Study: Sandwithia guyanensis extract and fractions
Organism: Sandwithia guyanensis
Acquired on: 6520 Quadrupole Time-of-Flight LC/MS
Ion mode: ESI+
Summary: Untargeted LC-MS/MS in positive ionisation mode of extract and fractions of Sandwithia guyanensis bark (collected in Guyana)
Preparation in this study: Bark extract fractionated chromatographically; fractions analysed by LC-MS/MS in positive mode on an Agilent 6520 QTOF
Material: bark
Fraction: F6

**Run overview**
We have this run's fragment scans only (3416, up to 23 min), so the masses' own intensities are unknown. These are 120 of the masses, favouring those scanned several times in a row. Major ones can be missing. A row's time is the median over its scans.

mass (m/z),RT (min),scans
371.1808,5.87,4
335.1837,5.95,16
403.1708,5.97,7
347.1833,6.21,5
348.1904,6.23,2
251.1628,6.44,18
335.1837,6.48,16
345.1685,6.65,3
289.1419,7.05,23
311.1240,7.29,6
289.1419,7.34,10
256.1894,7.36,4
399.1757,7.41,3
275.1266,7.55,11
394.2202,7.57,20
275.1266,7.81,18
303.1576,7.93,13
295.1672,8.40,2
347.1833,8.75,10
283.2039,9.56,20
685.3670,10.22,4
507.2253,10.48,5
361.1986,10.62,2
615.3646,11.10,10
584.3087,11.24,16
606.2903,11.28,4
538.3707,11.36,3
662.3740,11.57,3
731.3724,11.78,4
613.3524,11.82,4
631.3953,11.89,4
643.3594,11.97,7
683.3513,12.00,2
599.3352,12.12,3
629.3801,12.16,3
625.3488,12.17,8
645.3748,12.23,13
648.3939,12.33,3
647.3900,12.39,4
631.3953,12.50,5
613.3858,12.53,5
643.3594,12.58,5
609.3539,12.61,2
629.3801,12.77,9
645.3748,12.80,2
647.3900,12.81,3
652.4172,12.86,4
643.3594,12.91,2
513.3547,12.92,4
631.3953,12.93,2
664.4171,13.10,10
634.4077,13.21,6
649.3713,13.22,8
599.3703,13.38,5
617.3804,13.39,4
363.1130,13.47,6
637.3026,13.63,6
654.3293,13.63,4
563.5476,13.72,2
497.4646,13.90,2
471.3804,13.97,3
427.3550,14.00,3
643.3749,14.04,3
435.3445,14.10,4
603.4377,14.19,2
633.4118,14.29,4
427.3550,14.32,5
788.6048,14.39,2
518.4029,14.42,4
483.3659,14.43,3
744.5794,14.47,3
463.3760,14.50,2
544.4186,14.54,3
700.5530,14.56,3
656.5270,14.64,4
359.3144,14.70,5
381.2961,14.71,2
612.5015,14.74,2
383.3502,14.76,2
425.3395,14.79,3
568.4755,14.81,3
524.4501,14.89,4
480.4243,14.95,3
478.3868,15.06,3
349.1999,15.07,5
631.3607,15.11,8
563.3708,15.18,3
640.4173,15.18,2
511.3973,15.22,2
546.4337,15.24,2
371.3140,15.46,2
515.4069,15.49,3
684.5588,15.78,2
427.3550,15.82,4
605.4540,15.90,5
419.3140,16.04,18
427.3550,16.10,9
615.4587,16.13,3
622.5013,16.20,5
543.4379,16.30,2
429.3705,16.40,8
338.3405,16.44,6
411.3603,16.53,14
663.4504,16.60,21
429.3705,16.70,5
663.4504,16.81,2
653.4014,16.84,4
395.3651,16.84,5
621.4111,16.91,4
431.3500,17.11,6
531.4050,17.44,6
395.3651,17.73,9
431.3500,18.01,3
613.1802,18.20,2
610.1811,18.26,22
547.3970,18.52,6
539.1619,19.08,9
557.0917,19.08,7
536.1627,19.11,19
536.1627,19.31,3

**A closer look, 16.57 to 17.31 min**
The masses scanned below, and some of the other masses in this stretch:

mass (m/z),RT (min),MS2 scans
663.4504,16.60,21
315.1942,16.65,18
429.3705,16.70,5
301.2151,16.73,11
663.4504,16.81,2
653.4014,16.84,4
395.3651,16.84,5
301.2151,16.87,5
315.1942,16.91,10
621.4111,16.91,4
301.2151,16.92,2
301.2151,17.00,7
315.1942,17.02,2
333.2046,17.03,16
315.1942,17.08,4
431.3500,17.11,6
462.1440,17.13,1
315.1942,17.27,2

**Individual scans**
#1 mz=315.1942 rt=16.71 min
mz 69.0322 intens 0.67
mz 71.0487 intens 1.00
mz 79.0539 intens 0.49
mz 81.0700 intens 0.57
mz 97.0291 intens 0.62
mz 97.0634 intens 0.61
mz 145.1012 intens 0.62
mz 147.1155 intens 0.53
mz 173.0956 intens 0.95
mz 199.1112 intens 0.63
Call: Fragments: 199.1112 C14H15O+, 173.0956 C12H13O+, 145.1012 C11H13+, 97.0291 C5H5O2+, 81.0700 C6H9+, 71.0487 C4H7O+. Composition C20H27O3+; not identified further.
Possible structures for C20H26O3 [M+H]+ (probability):
- Momilactone A, C=CC1(C)CCC2C(=CC3OC(=O)C4(C)C(=O)CCC2(C)C34)C1 (0.15)
- none of these (0.85)

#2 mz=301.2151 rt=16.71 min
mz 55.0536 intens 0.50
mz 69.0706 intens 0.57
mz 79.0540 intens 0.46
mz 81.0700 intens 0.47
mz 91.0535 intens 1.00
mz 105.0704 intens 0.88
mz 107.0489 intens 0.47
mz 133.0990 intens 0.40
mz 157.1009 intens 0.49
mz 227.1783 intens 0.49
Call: Composition C20H29O2+; not identified further.

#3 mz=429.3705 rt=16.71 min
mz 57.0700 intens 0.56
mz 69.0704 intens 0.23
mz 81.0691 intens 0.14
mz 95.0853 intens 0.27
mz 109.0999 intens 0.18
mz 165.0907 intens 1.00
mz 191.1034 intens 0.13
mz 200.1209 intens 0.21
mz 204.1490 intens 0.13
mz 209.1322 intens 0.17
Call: Fragment formulas: 165.0907 C10H13O2+, 95.0853 C7H11+, 57.0700 C4H9+. Composition C29H49O2+; not identified further.

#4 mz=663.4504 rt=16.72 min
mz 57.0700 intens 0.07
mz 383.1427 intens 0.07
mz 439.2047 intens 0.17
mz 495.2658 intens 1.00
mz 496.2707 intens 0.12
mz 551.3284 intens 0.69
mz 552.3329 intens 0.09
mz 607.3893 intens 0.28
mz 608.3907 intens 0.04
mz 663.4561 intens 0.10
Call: Fragments: 607.3893 C38H56O4P+, 551.3284 C34H48O4P+, 495.2658 C30H40O4P+, 439.2047 C26H32O4P+. [M+H]+ of Tris(2,4-di-tert-butylphenyl)phosphate (C42H63O4P); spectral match. CC(C)(C)c1ccc(OP(=O)(Oc2ccc(C(C)(C)C)cc2C(C)(C)C)Oc2ccc(C(C)(C)C)cc2C(C)(C)C)c(C(C)(C)C)c1

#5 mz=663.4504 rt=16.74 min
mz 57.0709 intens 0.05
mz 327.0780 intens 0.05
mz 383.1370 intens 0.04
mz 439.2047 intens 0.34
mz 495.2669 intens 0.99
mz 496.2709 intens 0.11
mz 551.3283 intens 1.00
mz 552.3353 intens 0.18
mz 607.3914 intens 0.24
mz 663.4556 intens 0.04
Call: Assigned ions: 551.3283 C34H48O4P+, 495.2669 C30H40O4P+. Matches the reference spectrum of Tris(2,4-di-tert-butylphenyl)phosphate. Formula C42H63O4P, ion [M+H]+, structure CC(C)(C)c1ccc(OP(=O)(Oc2ccc(C(C)(C)C)cc2C(C)(C)C)Oc2ccc(C(C)(C)C)cc2C(C)(C)C)c(C(C)(C)C)c1.

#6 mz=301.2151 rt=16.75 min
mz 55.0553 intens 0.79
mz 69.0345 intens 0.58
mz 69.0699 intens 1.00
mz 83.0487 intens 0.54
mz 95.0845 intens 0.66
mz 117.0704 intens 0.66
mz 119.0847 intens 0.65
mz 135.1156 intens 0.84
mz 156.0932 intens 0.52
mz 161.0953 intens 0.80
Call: Assigned product ions: 161.0953 C11H13O+, 69.0699 C5H9+. Composition C20H29O2+; not identified further.

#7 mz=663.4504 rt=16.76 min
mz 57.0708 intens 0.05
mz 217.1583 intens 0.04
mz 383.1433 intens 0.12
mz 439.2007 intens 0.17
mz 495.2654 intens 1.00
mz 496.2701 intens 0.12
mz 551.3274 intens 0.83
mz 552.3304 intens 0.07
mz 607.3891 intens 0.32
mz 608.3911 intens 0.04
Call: Fragment formulas: 551.3274 C34H48O4P+, 495.2654 C30H40O4P+. Tris(2,4-di-tert-butylphenyl)phosphate, C42H63O4P, [M+H]+, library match (level 2). SMILES CC(C)(C)c1ccc(OP(=O)(Oc2ccc(C(C)(C)C)cc2C(C)(C)C)Oc2ccc(C(C)(C)C)cc2C(C)(C)C)c(C(C)(C)C)c1

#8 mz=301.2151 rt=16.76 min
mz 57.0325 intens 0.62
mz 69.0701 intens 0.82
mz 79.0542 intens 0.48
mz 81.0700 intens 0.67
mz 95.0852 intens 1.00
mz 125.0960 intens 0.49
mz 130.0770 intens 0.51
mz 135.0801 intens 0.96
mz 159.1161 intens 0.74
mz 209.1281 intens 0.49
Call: Assigned ions: 159.1161 C12H15+, 135.0801 C9H11O+, 125.0960 C8H13O+, 95.0852 C7H11+, 81.0700 C6H9+, 69.0701 C5H9+. Composition C20H29O2+; not identified further.
Possible structures for C20H28O2 [M+H]+ (probability):
- Villosin, C=C1CCC2C(C)(C)CCCC2(C)C1C=CC1=CCOC1=O (0.07)
- 17-hydroxy-7-methylandrosta-1,4-dien-3-one, CC1CC2=CC(=O)C=CC2(C)C2CCC3(C)C(O)CCC3C12 (0.07)
- none of these (0.86)

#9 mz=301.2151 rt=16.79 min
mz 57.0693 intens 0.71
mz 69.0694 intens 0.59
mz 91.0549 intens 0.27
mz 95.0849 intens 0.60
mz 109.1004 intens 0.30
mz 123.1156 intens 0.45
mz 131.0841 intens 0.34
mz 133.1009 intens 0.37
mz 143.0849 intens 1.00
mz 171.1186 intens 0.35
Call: Assigned ions: 143.0849 C11H11+, 95.0849 C7H11+, 57.0693 C4H9+. Composition C20H29O2+; not identified further.

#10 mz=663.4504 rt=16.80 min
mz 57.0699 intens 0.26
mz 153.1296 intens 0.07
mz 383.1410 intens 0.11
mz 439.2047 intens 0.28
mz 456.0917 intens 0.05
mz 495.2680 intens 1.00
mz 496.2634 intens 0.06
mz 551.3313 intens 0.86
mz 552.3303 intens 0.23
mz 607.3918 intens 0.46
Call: C42H63O4P, [M+H]+: Tris(2,4-di-tert-butylphenyl)phosphate or an isomer (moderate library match). CC(C)(C)c1ccc(OP(=O)(Oc2ccc(C(C)(C)C)cc2C(C)(C)C)Oc2ccc(C(C)(C)C)cc2C(C)(C)C)c(C(C)(C)C)c1

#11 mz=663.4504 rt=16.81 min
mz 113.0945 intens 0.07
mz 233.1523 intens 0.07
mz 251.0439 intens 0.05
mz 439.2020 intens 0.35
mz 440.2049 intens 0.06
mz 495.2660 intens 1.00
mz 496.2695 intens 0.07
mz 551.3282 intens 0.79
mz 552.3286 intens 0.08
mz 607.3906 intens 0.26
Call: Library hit: Tris(2,4-di-tert-butylphenyl)phosphate; C42H63O4P; [M+H]+; CC(C)(C)c1ccc(OP(=O)(Oc2ccc(C(C)(C)C)cc2C(C)(C)C)Oc2ccc(C(C)(C)C)cc2C(C)(C)C)c(C(C)(C)C)c1.

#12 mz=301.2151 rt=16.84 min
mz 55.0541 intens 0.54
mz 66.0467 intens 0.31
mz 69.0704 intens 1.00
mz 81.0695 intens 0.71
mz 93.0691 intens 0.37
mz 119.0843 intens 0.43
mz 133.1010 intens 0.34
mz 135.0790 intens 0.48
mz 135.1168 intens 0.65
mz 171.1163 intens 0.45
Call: Assigned ions: 135.1168 C10H15+, 81.0695 C6H9+, 69.0704 C5H9+, 55.0541 C4H7+. Composition C20H29O2+; not identified further.

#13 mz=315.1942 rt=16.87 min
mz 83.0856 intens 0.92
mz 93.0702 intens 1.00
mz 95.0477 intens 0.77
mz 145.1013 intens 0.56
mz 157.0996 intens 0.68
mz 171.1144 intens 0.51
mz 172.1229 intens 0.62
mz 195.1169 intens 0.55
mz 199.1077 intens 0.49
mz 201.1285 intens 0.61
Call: Assigned product ions: 201.1285 C14H17O+, 145.1013 C11H13+, 93.0702 C7H9+, 83.0856 C6H11+. Composition C20H27O3+; not identified further.

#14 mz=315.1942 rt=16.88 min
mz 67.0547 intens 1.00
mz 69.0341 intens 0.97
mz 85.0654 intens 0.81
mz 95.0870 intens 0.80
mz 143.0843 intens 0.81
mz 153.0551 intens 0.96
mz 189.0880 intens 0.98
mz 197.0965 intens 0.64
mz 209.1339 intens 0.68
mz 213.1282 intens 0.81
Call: Assigned ions: 153.0551 C8H9O3+, 69.0341 C4H5O+, 67.0547 C5H7+. Composition C20H27O3+; not identified further.

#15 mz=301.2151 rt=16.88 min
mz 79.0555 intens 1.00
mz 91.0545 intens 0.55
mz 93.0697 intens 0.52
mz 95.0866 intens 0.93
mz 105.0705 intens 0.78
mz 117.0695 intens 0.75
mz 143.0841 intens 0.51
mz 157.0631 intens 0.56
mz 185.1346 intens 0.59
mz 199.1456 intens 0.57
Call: Assigned product ions: 117.0695 C9H9+, 105.0705 C8H9+, 93.0697 C7H9+, 91.0545 C7H7+. Composition C20H29O2+; not identified further.

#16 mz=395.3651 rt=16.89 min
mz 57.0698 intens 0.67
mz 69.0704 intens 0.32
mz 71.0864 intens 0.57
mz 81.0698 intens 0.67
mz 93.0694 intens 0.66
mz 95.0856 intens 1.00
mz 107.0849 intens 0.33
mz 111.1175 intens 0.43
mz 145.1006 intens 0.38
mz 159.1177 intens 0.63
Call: Peaks explained: 159.1177 C12H15+, 95.0856 C7H11+, 93.0694 C7H9+, 81.0698 C6H9+, 71.0864 C5H11+, 57.0698 C4H9+. Composition C29H47+; not identified further.

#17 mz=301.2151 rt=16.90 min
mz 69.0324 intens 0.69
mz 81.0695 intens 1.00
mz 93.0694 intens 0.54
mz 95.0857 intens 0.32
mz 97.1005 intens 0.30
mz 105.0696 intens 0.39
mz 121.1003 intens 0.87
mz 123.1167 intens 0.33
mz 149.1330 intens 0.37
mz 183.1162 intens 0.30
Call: Fragments: 149.1330 C11H17+, 123.1167 C9H15+, 105.0696 C8H9+, 95.0857 C7H11+, 93.0694 C7H9+, 81.0695 C6H9+. Composition C20H29O2+; not identified further.

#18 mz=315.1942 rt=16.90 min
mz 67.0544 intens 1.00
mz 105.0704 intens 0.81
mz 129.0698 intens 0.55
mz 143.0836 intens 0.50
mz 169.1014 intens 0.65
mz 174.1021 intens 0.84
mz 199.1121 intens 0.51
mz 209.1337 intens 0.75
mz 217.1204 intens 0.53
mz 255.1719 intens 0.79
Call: Assigned product ions: 105.0704 C8H9+, 67.0544 C5H7+. Composition C20H27O3+; not identified further.

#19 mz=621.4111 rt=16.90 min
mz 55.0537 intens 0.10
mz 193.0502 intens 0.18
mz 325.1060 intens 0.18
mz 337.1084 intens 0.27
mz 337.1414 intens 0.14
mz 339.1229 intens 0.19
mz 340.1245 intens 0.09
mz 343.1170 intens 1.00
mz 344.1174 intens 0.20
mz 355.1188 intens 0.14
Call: Assigned product ions: 343.1170 C19H19O6+, 337.1084 C20H17O5+. Ion formula probably C39H57O6+.
Possible structures for C39H56O6 [M+H]+ (probability):
- COc1cc(O)c2c(=O)c(Oc3c(C)c(C)c4c(c3C)CCC(C)(CCCC(C)CCCC(C)CCCC(C)C)O4)coc2c1 (in silico) (0.10)
- none of these (0.90)

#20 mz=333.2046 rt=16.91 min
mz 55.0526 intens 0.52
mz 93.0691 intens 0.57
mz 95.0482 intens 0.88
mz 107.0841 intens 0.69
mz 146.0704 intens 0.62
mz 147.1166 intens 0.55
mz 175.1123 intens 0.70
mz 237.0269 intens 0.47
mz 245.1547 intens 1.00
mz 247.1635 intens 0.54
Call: Peaks explained: 245.1547 C16H21O2+, 175.1123 C12H15O+, 147.1166 C11H15+, 93.0691 C7H9+. Composition C20H29O4+; not identified further.

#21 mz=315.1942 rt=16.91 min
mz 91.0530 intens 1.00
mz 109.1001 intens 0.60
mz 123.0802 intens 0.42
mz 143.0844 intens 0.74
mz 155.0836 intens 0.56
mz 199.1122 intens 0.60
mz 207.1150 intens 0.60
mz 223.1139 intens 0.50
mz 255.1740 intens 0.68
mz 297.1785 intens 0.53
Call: Mass differences fit C2H4O2 to 255.1740. Fragment formulas: 255.1740 C18H23O+, 199.1122 C14H15O+, 123.0802 C8H11O+. C20H27O3+; most likely C20H26O3 as [M+H]+. No structure assigned.

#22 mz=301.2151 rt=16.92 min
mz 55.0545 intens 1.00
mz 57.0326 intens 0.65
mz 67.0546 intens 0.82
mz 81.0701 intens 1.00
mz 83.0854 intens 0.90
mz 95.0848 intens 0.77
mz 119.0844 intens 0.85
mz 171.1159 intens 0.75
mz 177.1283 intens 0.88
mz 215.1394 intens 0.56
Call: Peaks explained: 177.1283 C12H17O+, 83.0854 C6H11+, 81.0701 C6H9+, 55.0545 C4H7+. Composition C20H29O2+; not identified further.

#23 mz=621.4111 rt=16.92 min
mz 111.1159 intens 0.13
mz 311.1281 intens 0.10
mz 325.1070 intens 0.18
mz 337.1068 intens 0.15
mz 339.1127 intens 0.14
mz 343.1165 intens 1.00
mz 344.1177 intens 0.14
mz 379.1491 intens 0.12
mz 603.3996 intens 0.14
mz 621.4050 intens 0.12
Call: Formula: undetermined. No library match.

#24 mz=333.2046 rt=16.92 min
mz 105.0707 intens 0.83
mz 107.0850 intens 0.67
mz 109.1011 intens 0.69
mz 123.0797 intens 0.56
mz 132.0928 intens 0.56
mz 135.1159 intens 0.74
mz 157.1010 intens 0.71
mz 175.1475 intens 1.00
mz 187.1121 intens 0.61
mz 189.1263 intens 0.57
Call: Composition C20H29O4+; not identified further.

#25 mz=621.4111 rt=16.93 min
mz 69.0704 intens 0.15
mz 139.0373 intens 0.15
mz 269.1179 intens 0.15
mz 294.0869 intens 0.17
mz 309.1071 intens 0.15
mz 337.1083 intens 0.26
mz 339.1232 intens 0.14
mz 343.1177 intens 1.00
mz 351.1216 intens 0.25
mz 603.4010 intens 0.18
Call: Assigned ions: 351.1216 C21H19O5+, 343.1177 C19H19O6+, 339.1232 C20H19O5+, 337.1083 C20H17O5+, 269.1179 C17H17O3+, 69.0704 C5H9+. Ion formula probably C39H57O6+.

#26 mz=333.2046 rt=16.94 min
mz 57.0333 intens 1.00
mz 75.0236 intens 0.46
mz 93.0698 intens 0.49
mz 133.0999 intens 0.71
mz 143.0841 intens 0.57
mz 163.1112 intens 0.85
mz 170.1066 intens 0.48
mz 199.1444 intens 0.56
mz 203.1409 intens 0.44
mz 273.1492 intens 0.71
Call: Composition C20H29O4+; not identified further.

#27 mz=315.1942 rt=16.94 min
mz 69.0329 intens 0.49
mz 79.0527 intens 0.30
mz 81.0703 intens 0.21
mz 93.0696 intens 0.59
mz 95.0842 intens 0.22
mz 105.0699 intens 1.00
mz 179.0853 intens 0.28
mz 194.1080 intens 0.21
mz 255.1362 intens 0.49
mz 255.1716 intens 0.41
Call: Assigned product ions: 105.0699 C8H9+, 93.0696 C7H9+, 81.0703 C6H9+, 69.0329 C4H5O+. Composition C20H27O3+; not identified further.

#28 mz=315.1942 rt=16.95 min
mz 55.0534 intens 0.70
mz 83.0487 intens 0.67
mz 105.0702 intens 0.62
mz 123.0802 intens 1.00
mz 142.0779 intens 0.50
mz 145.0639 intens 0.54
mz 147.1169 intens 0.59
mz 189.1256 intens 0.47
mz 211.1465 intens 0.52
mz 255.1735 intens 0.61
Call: Peaks explained: 255.1735 C18H23O+, 147.1169 C11H15+, 123.0802 C8H11O+, 105.0702 C8H9+, 83.0487 C5H7O+, 55.0534 C4H7+. Composition C20H27O3+; not identified further.

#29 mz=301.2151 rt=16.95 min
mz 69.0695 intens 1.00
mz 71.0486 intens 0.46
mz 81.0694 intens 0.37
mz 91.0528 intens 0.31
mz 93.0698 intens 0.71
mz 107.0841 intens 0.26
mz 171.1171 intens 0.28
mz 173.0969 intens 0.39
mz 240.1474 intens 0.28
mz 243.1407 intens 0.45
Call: Assigned product ions: 173.0969 C12H13O+, 93.0698 C7H9+, 71.0486 C4H7O+, 69.0695 C5H9+. Composition C20H29O2+; not identified further.
Possible structures for C20H28O2 [M+H]+ (probability):
- Norgesterone, C=CC1(O)CCC2C3CCC4=C(CCC(=O)C4)C3CCC21C (0.23)
- Jolkinolide E, CC1=C2C=C3CCC4C(C)(C)CCCC4(C)C3CC2OC1=O (0.05)
- none of these (0.72)

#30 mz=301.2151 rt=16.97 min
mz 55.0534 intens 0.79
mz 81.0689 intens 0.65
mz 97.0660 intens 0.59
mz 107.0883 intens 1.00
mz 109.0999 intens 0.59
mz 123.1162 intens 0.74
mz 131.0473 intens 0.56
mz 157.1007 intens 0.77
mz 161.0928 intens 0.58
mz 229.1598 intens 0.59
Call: Fragment formulas: 157.1007 C12H13+, 123.1162 C9H15+, 81.0689 C6H9+, 55.0534 C4H7+. Composition C20H29O2+; not identified further.

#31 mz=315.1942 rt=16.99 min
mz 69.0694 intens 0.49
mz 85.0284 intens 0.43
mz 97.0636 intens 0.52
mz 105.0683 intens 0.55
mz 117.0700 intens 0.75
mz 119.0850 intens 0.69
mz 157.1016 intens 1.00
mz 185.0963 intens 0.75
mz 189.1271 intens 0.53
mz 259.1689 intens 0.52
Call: Assigned product ions: 259.1689 C17H23O2+, 189.1271 C13H17O+, 185.0963 C13H13O+, 157.1016 C12H13+, 119.0850 C9H11+, 117.0700 C9H9+. Composition C20H27O3+; not identified further.

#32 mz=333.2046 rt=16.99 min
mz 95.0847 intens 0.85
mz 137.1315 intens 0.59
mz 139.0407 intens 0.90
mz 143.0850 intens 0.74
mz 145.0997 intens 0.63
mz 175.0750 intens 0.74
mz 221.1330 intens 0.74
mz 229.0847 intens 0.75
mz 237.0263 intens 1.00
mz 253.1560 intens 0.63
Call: Peaks explained: 175.0750 C11H11O2+, 143.0850 C11H11+, 95.0847 C7H11+. C20H29O4+; most likely C20H28O4 as [M+H]+. No structure assigned. Much of the strong signal is not assigned to this ion.

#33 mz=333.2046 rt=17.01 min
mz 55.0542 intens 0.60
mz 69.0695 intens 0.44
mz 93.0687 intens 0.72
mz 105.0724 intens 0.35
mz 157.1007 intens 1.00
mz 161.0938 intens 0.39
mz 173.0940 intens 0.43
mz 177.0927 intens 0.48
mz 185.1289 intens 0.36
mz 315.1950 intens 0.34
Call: Mass differences fit H2O to 315.1950. Fragments: 157.1007 C12H13+, 55.0542 C4H7+. C20H29O4+; most likely C20H28O4 as [M+H]+. No structure assigned.

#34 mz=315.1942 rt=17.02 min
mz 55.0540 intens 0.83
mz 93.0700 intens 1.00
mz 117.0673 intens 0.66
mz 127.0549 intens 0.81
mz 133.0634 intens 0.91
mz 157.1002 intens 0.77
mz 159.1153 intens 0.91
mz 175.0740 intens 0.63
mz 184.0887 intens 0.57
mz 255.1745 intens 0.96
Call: Mass differences fit C2H4O2 to 255.1745. Composition C20H27O3+; not identified further.

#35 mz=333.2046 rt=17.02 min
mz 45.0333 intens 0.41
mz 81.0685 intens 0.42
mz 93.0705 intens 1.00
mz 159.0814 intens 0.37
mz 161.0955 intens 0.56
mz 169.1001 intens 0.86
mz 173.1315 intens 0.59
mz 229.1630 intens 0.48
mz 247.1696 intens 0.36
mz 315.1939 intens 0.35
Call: Fragment formulas: 161.0955 C11H13O+, 93.0705 C7H9+. C20H29O4+; most likely C20H28O4 as [M+H]+. No structure assigned.

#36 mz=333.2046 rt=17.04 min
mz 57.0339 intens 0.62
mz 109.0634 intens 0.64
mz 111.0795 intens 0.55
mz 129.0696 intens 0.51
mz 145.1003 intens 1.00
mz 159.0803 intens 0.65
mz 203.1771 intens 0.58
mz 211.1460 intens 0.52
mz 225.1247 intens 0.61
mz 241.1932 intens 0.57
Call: Fragments: 159.0803 C11H11O+, 145.1003 C11H13+, 129.0696 C10H9+, 111.0795 C7H11O+, 57.0339 C3H5O+. Composition C20H29O4+; not identified further.

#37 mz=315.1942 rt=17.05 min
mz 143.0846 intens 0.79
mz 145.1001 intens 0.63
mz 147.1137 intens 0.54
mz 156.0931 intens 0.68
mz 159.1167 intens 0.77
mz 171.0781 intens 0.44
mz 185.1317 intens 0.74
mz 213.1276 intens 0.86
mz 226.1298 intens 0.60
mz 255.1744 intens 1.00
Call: Mass differences fit C2H4O2 to 255.1744. Assigned product ions: 255.1744 C18H23O+, 213.1276 C15H17O+, 185.1317 C14H17+, 159.1167 C12H15+, 143.0846 C11H11+. Composition C20H27O3+; not identified further.

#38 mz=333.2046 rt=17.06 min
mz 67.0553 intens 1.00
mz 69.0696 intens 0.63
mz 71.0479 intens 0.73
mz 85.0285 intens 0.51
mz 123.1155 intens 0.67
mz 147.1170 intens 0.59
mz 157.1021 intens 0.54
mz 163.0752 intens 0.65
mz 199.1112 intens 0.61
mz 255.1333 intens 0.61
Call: Fragment formulas: 199.1112 C14H15O+, 163.0752 C10H11O2+, 157.1021 C12H13+, 147.1170 C11H15+, 85.0285 C4H5O2+, 69.0696 C5H9+. C20H29O4+; most likely C20H28O4 as [M+H]+. No structure assigned.

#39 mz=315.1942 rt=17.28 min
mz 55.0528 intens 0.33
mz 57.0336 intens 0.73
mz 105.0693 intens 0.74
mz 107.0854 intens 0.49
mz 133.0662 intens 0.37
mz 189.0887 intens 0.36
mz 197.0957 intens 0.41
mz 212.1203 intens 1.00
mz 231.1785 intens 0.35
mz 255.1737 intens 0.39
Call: Mass differences fit C2H4O2 to 255.1737. Composition C20H27O3+; not identified further.

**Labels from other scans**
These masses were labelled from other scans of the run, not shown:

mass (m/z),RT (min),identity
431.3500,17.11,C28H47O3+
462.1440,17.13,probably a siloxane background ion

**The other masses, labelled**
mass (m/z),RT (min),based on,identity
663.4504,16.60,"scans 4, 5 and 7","putatively Tris(2,4-di-tert-butylphenyl)phosphate, C42H63O4P [M+H]+, usually a lab contaminant"
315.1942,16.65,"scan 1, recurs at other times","C20H27O3+ (perhaps background, or a peak's tail)"
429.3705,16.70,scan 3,C29H49O2+
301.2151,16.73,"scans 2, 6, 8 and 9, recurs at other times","C20H29O2+ (perhaps background, or a peak's tail)"
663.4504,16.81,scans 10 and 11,"putatively Tris(2,4-di-tert-butylphenyl)phosphate, C42H63O4P [M+H]+, usually a lab contaminant"
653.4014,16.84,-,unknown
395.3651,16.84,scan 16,C29H47+
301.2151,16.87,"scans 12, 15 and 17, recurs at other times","C20H29O2+ (perhaps background, or a peak's tail)"
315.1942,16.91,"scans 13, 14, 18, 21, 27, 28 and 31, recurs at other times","probably C20H26O3 [M+H]+ (perhaps background, or a peak's tail)"
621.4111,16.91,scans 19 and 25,tentatively C39H57O6+
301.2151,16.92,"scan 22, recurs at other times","C20H29O2+ (perhaps background, or a peak's tail)"
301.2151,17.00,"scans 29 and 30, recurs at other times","C20H29O2+ (perhaps background, or a peak's tail)"
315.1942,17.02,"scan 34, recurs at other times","probably C20H27O3+ (perhaps background, or a peak's tail)"
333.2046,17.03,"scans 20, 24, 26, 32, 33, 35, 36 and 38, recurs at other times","probably C20H28O4 [M+H]+ (the spectrum may be mixed) (perhaps background, or a peak's tail)"
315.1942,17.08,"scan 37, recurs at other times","probably C20H27O3+ (perhaps background, or a peak's tail)"
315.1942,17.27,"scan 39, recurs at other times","probably C20H27O3+ (perhaps background, or a peak's tail)"